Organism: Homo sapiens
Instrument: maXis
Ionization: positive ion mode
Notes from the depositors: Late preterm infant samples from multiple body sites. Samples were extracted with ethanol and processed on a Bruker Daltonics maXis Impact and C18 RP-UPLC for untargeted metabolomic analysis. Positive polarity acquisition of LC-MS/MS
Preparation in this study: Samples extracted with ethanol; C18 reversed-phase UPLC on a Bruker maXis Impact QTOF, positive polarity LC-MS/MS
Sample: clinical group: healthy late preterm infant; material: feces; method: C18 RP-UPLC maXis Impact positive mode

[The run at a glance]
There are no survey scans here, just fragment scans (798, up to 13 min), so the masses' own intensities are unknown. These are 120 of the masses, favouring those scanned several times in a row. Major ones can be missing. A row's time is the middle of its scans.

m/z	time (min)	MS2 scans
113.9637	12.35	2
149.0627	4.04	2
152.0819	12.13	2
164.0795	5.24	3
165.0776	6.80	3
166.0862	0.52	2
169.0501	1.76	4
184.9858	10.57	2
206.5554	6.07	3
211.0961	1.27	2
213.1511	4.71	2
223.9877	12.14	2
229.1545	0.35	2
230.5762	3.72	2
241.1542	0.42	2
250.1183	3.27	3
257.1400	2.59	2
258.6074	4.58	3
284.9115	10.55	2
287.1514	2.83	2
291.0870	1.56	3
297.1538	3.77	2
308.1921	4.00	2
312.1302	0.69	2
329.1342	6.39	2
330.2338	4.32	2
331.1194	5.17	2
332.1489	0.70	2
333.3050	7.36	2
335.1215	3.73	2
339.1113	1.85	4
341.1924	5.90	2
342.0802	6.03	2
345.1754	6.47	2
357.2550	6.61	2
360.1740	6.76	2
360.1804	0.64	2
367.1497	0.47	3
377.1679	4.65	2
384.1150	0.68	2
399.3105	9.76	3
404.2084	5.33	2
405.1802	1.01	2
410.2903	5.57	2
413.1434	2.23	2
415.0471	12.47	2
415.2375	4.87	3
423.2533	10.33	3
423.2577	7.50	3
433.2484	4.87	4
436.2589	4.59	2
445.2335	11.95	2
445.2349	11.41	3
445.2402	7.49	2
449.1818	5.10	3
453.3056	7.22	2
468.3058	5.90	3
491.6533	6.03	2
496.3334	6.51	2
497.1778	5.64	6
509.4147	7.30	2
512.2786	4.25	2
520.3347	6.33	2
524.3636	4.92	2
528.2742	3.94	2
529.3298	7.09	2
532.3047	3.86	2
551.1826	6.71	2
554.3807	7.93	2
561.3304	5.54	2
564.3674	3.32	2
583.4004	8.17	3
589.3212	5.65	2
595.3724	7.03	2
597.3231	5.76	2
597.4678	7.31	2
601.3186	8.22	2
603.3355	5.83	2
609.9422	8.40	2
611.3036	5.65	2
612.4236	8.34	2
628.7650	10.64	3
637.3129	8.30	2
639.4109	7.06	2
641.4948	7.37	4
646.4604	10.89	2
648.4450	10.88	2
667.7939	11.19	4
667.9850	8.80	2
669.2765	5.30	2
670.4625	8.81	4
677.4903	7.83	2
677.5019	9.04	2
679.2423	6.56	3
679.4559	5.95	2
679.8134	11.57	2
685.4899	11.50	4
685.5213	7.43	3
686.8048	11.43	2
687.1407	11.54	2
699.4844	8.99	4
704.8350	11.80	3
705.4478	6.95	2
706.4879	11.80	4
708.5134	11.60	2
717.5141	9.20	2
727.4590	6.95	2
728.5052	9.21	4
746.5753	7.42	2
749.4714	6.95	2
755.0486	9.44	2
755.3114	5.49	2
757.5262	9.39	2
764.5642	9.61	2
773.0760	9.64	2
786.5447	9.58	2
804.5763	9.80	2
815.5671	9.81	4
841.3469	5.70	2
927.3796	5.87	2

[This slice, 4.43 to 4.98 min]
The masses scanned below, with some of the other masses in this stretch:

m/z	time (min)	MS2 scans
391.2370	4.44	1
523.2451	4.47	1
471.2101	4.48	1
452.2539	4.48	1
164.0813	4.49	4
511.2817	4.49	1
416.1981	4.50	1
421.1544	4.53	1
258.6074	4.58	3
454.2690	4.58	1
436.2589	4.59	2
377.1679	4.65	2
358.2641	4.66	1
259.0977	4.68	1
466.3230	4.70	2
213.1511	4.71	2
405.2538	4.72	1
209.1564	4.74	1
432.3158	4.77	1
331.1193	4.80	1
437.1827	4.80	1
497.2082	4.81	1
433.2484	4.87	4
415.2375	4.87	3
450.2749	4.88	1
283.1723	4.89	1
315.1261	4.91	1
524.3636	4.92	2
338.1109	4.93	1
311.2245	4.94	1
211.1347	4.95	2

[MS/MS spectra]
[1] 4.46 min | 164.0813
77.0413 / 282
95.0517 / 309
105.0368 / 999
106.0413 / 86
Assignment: Tentative composition C10H11O2+. What was isolated is the M+1 isotope of that ion.

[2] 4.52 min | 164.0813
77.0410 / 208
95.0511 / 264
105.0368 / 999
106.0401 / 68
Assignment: Tentative composition C10H11O2+. What was isolated is the M+1 isotope of that ion.

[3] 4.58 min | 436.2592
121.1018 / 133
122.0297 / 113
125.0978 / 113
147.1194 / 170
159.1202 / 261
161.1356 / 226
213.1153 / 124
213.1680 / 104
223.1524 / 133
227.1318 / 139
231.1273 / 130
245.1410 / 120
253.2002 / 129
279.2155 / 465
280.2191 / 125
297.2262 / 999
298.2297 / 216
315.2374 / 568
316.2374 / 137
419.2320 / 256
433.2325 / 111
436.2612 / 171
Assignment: Ion formula C20H38NO9+; adduct and structure open. This scan alone may not settle the call.

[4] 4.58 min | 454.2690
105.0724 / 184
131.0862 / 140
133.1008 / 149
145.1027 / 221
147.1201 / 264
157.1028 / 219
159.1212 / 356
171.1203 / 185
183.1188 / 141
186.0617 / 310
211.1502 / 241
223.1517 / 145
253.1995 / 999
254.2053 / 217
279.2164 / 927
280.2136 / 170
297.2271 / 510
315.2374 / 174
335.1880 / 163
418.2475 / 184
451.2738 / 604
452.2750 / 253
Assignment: Likely formula C24H39NO5S ([M+H]+, ion C24H40NO5S+). Estimated probability 0.71. Class: Steroids and steroid derivatives.
Annotated peaks:
- 105.0724 = C5H13S+
- 131.0862 = C10H11+
- 133.1008 = C10H13+
- 145.1027 = C11H13+
- 147.1201 = C8H19S+
- 157.1028 = C12H13+
- 159.1212 = C9H19S+
- 171.1203 = C10H19S+
- 223.1517 = C14H23S+
- 253.1995 = C16H29S+
- 297.2271 = C18H33OS+
- 315.2374 = C18H35O2S+
- 418.2475 = C24H36NO3S+ loss of 2 H2O

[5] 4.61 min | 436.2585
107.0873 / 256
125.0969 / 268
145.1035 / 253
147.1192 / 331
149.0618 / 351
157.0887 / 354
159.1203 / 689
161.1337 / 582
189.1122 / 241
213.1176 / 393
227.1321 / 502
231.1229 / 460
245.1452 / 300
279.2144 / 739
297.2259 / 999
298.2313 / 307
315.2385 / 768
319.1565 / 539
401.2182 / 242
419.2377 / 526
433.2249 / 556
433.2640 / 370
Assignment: Ion formula C20H38NO9+; adduct and structure open. This scan alone may not settle the call. Estimated probability 0.95.
Annotated peaks:
- 107.0873 = C8H11+
- 125.0969 = C8H13O+
- 145.1035 = C11H13+
- 147.1192 = C11H15+
- 149.0618 = C9H9O2+
- 161.1337 = C12H17+
- 189.1122 = C9H17O4+
- 231.1229 = C11H19O5+
- 279.2144 = C14H31O5+
- 319.1565 = C18H23O5+
- 401.2182 = C20H33O8+ loss of H2O + NH3

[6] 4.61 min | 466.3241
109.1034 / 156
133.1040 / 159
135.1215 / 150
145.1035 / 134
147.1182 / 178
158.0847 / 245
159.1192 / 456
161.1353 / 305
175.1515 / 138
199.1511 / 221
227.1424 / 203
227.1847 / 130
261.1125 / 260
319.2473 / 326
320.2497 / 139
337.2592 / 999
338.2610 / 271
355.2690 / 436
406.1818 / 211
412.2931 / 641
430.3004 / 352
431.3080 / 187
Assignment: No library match. No confident formula. Mass differences fit 2 H2O to 430.3004, 3 H2O to 412.2931. By mass alone: 109.1034 C8H13+.

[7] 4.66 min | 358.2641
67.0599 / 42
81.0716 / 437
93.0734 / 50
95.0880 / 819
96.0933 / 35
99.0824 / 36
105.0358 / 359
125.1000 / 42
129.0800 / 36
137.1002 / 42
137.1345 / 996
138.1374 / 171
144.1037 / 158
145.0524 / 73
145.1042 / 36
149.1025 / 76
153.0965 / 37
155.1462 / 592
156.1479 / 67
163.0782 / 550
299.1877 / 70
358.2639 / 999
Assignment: Tentative composition C19H36NO5+. This scan alone may not settle the call.

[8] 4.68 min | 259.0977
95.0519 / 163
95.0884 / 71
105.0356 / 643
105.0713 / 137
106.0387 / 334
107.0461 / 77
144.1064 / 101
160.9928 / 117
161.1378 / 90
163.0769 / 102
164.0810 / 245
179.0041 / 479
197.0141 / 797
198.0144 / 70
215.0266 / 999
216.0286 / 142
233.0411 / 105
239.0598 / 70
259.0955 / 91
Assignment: Tentative composition C13H16NaO4+. This ion alone may not settle the call. Much of the strong signal is not assigned to this ion.

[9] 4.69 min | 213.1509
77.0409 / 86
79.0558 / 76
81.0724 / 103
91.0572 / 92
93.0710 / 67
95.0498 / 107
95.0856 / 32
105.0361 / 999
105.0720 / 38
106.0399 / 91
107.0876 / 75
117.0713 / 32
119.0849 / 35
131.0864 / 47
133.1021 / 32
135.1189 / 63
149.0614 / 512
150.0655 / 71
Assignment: Tentative composition C12H21O3+. This ion alone may not settle the call. Much of the strong signal is not assigned to this ion.

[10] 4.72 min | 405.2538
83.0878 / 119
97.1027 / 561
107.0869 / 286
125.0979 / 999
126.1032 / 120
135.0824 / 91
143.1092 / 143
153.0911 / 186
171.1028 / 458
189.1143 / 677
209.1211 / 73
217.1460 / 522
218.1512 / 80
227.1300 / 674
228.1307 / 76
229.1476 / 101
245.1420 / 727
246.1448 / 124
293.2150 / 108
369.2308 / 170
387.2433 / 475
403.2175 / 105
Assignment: Tentative composition C20H37O8+.
Annotated peaks:
- 97.1027 = C7H13+
- 107.0869 = C8H11+
- 125.0979 = C8H13O+
- 135.0824 = C9H11O+
- 153.0911 = C9H13O2+
- 171.1028 = C9H15O3+
- 189.1143 = C9H17O4+
- 217.1460 = C11H21O4+
- 227.1300 = C12H19O4+
- 245.1420 = C12H21O5+
- 293.2150 = C18H29O3+
- 369.2308 = C20H33O6+ loss of 2 H2O
- 387.2433 = C20H35O7+ loss of H2O

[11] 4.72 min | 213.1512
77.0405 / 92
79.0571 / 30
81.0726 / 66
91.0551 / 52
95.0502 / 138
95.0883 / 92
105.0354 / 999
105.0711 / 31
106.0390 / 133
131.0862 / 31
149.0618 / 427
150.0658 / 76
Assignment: Ion formula C12H21O3+; adduct and structure open. This scan alone may not settle the call. Estimated probability 0.90.
Annotated peaks:
- 77.0405 = C6H5+
- 91.0551 = C7H7+
- 95.0502 = C6H7O+
- 105.0354 = C7H5O+

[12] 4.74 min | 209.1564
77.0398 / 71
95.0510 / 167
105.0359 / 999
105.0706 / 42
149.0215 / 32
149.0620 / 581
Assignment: Ion formula C13H21O2+; adduct and structure open. This scan alone may not settle the call. Much of the strong signal is not assigned to this ion.

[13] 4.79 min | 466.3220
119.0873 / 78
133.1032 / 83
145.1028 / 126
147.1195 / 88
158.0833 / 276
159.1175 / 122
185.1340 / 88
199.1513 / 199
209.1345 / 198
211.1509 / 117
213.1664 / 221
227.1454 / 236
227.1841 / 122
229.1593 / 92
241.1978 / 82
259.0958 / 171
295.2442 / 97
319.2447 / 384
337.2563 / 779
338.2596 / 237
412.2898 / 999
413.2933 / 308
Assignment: Likely glycocholic acid, CC(CCC(=O)NCC(=O)O)C1CCC2C3C(O)CC4CC(O)CCC4(C)C3CC(O)C12C (C26H43NO6, [M+H]+). Estimated probability 0.88. Class: Steroids and steroid derivatives.
Annotated peaks:
- 119.0873 = C9H11+
- 133.1032 = C10H13+
- 145.1028 = C11H13+
- 158.0833 = C7H12NO3+
- 159.1175 = C12H15+
- 185.1340 = C14H17+
- 199.1513 = C15H19+
- 209.1345 = C16H17+
- 211.1509 = C16H19+
- 213.1664 = C16H21+
- 227.1454 = C16H19O+
- 229.1593 = C16H21O+
- 241.1978 = C18H25+
- 319.2447 = C24H31+
- 412.2898 = C26H38NO3+ loss of 3 H2O
Ranked candidates for C26H43NO6 [M+H]+:
- glycocholic acid, CC(CCC(=O)NCC(=O)O)C1CCC2C3C(O)CC4CC(O)CCC4(C)C3CC(O)C12C (0.88)
- something else (0.12)

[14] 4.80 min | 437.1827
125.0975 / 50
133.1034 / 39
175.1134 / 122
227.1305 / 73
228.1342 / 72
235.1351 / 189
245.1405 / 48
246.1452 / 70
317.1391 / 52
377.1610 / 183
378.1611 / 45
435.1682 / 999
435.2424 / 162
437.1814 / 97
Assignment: Likely formula C20H30O9 ([M+Na]+, ion C20H30NaO9+). Much of the strong signal is not assigned to this ion.

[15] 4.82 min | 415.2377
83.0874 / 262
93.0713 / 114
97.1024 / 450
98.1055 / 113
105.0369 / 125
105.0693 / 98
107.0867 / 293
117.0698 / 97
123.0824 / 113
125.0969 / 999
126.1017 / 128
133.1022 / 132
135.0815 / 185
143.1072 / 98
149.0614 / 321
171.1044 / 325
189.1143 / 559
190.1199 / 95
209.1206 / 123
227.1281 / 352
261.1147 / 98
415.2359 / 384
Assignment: Tentative composition C21H35O8+. Estimated probability 0.67.
Annotated peaks:
- 83.0874 = C6H11+
- 93.0713 = C7H9+
- 97.1024 = C7H13+
- 105.0693 = C8H9+
- 107.0867 = C8H11+
- 117.0698 = C9H9+
- 123.0824 = C8H11O+
- 125.0969 = C8H13O+
- 133.1022 = C10H13+
- 135.0815 = C9H11O+
- 143.1072 = C8H15O2+
- 149.0614 = C9H9O2+
- 189.1143 = C9H17O4+
- 227.1281 = C12H19O4+
- 415.2359 = C21H35O8+ precursor

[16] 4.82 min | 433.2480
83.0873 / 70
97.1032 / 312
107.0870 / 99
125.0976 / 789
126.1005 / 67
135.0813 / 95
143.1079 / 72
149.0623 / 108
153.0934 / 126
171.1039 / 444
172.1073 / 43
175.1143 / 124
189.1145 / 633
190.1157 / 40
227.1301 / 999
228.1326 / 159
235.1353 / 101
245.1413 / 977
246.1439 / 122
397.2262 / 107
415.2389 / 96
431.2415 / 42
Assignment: Probably not a sample metabolite as such: magnesium adduct ion, MgC18H39N3O5S+. Estimated probability 0.54.

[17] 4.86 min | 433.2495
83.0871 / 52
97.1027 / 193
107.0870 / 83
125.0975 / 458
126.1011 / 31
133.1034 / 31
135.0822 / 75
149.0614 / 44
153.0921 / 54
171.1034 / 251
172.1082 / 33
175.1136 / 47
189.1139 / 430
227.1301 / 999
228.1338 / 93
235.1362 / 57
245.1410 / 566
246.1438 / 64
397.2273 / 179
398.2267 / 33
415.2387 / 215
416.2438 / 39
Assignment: Tentative composition C21H37O9+.
Annotated peaks:
- 83.0871 = C6H11+
- 97.1027 = C7H13+
- 107.0870 = C8H11+
- 125.0975 = C8H13O+
- 135.0822 = C9H11O+
- 149.0614 = C9H9O2+
- 153.0921 = C9H13O2+
- 171.1034 = C9H15O3+
- 175.1136 = C12H15O+
- 189.1139 = C9H17O4+
- 227.1301 = C12H19O4+
- 235.1362 = C14H19O3+
- 245.1410 = C12H21O5+
- 397.2273 = C21H33O7+ loss of 2 H2O
- 415.2387 = C21H35O8+ loss of H2O

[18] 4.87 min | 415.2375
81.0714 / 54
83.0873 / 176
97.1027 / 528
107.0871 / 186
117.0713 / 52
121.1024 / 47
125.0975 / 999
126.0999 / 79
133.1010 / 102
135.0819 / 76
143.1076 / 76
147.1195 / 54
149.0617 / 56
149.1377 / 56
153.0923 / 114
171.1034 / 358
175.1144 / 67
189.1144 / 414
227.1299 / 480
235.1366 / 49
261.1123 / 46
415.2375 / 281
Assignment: Tentative composition C21H35O8+. Estimated probability 0.67.
Annotated peaks:
- 81.0714 = C6H9+
- 83.0873 = C6H11+
- 97.1027 = C7H13+
- 107.0871 = C8H11+
- 117.0713 = C9H9+
- 121.1024 = C9H13+
- 125.0975 = C8H13O+
- 133.1010 = C10H13+
- 135.0819 = C9H11O+
- 143.1076 = C8H15O2+
- 149.0617 = C9H9O2+
- 153.0923 = C9H13O2+
- 171.1034 = C9H15O3+
- 175.1144 = C12H15O+
- 189.1144 = C9H17O4+
- 227.1299 = C12H19O4+
- 415.2375 = C21H35O8+ precursor

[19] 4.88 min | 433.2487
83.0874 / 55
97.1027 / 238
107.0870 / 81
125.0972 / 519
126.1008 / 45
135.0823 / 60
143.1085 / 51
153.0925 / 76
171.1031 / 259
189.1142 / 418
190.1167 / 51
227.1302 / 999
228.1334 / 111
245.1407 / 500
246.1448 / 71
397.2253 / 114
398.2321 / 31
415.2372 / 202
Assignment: Probably not a sample metabolite as such: magnesium adduct ion, MgC18H39N3O5S+. Estimated probability 0.54.

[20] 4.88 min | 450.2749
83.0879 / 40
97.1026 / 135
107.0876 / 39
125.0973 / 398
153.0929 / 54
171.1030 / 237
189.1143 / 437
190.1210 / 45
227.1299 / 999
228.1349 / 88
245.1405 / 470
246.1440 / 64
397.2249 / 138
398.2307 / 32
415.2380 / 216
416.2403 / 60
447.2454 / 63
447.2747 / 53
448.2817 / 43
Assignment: Tentative composition C21H40NO9+.
Annotated peaks:
- 97.1026 = C7H13+
- 125.0973 = C8H13O+
- 153.0929 = C9H13O2+
- 171.1030 = C9H15O3+
- 189.1143 = C9H17O4+
- 227.1299 = C12H19O4+
- 245.1405 = C12H21O5+
- 397.2249 = C21H33O7+ loss of 2 H2O + NH3
- 415.2380 = C21H35O8+ loss of H2O + NH3

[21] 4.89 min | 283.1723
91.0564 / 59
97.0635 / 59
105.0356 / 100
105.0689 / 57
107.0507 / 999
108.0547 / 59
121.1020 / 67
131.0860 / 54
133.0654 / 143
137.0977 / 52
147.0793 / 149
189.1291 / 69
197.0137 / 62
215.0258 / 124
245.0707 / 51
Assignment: Tentative composition C19H23O2+. This scan alone may not settle the call. Estimated probability 0.87.
Annotated peaks:
- 91.0564 = C7H7+
- 97.0635 = C6H9O+
- 105.0356 = C7H5O+
- 105.0689 = C8H9+
- 107.0507 = C7H7O+
- 121.1020 = C9H13+
- 131.0860 = C10H11+
- 133.0654 = C9H9O+
- 137.0977 = C9H13O+
- 147.0793 = C10H11O+
- 189.1291 = C13H17O+ loss of C6H6O

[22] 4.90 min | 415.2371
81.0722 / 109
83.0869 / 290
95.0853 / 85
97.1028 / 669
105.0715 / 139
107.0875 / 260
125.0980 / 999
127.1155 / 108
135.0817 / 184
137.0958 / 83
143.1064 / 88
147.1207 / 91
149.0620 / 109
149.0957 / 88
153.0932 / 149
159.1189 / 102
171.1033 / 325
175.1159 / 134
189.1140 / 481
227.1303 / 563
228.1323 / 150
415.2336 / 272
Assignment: Tentative composition C21H35O8+. Estimated probability 0.67.
Annotated peaks:
- 83.0869 = C6H11+
- 95.0853 = C7H11+
- 97.1028 = C7H13+
- 105.0715 = C8H9+
- 107.0875 = C8H11+
- 125.0980 = C8H13O+
- 135.0817 = C9H11O+
- 137.0958 = C9H13O+
- 143.1064 = C8H15O2+
- 149.0620 = C9H9O2+
- 149.0957 = C10H13O+
- 153.0932 = C9H13O2+
- 159.1189 = C12H15+
- 171.1033 = C9H15O3+
- 189.1140 = C9H17O4+
- 227.1303 = C12H19O4+
- 415.2336 = C21H35O8+ precursor

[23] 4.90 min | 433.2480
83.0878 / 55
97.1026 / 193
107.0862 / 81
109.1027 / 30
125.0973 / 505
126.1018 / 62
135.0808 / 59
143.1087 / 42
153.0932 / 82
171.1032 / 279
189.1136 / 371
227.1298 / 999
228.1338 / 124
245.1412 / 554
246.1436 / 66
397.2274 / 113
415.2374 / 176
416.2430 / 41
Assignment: Probably not a sample metabolite as such: magnesium adduct ion, MgC18H39N3O5S+. Estimated probability 0.54.

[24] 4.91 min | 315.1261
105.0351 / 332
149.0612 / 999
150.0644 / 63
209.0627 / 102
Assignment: Likely Diethylene glycol dibenzoate, O=C(OCCOCCOC(=O)c1ccccc1)c1ccccc1 or a close isomer (C18H18O5, [M+H]+). Estimated probability 0.89.
Annotated peaks:
- 105.0351 = C7H5O+
- 149.0612 = C9H9O2+
- 209.0627 = C14H9O2+
Ranked candidates for C18H18O5 [M+H]+:
- Diethylene glycol dibenzoate, O=C(OCCOCCOC(=O)c1ccccc1)c1ccccc1 (0.48)
- something else (0.52)

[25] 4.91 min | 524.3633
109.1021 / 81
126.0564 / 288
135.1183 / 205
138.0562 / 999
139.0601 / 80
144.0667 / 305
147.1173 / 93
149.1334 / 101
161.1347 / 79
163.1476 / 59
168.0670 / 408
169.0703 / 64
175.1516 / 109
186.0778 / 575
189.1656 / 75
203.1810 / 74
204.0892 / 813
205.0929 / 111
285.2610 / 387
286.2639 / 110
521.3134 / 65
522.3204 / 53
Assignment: Likely formula C29H49NO7 ([M+H]+, ion C29H50NO7+). This scan alone may not settle the call. Estimated probability 0.88.
Annotated peaks:
- 109.1021 = C8H13+
- 126.0564 = C6H8NO2+
- 135.1183 = C10H15+
- 138.0562 = C7H8NO2+
- 144.0667 = C6H10NO3+
- 147.1173 = C11H15+
- 149.1334 = C11H17+
- 161.1347 = C12H17+
- 163.1476 = C12H19+
- 168.0670 = C8H10NO3+
- 186.0778 = C8H12NO4+
- 189.1656 = C14H21+
- 203.1810 = C15H23+
- 204.0892 = C8H14NO5+
- 285.2610 = C21H33+
Ranked candidates for C29H49NO7 [M+H]+:
- CC(=O)NC1C(OC(C)C2CCC3C4CCC5CC(O)CCC5(C)C4CCC23C)OC(CO)C(O)C1O (in silico) (0.06)
- CC(=O)NC1C(OC2CCC3(C)C(CCC4C3CCC3(C)C(C(C)O)CCC43)C2)OC(CO)C(O)C1O (in silico) (0.06)
- something else (0.88)

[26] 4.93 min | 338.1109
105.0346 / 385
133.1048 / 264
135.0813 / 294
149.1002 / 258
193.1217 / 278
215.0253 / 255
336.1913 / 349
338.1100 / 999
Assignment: Tentative composition C18H18NaO5+. What was isolated is the M+1 isotope of that ion.

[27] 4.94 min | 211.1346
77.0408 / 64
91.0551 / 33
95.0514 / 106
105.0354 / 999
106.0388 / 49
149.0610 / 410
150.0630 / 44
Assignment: Tentative composition C12H19O3+. This scan alone may not settle the call. Estimated probability 0.84.
Annotated peaks:
- 95.0514 = C6H7O+
- 105.0354 = C7H5O+
- 149.0610 = C9H9O2+

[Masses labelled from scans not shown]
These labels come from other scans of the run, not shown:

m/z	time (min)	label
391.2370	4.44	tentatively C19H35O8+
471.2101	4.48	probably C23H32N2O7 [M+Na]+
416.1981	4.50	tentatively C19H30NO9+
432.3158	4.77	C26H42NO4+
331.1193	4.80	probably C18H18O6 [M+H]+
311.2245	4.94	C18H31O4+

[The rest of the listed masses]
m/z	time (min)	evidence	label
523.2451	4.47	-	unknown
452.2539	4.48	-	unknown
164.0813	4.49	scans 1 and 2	perhaps an isotope peak of C10H11O2+
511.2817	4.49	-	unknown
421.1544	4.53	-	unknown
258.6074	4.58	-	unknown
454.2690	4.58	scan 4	probably C24H39NO5S [M+H]+
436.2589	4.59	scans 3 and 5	probably C20H38NO9+
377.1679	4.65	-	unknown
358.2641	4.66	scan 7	tentatively C19H36NO5+
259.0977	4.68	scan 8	tentatively C13H16NaO4+ (the spectrum may be mixed)
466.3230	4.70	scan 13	likely glycocholic acid, C26H43NO6 [M+H]+
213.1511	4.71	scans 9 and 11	tentatively C12H21O3+ (the spectrum may be mixed)
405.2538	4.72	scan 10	tentatively C20H37O8+
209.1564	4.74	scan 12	probably C13H21O2+ (the spectrum may be mixed)
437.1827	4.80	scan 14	probably C20H30O9 [M+Na]+ (the spectrum may be mixed)
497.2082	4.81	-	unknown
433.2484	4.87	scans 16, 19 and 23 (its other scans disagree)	probably a magnesium adduct ion
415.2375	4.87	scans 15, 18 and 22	tentatively C21H35O8+
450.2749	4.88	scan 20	tentatively C21H40NO9+
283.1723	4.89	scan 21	tentatively C19H23O2+
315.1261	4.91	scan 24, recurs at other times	likely Diethylene glycol dibenzoate or an isomer, C18H18O5 [M+H]+, usually a lab contaminant (perhaps background, or a peak's tail)
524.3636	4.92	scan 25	probably C29H49NO7 [M+H]+
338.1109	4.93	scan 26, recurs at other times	perhaps an isotope peak of C18H18NaO5+ (perhaps background, or a peak's tail)
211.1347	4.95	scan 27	tentatively C12H19O3+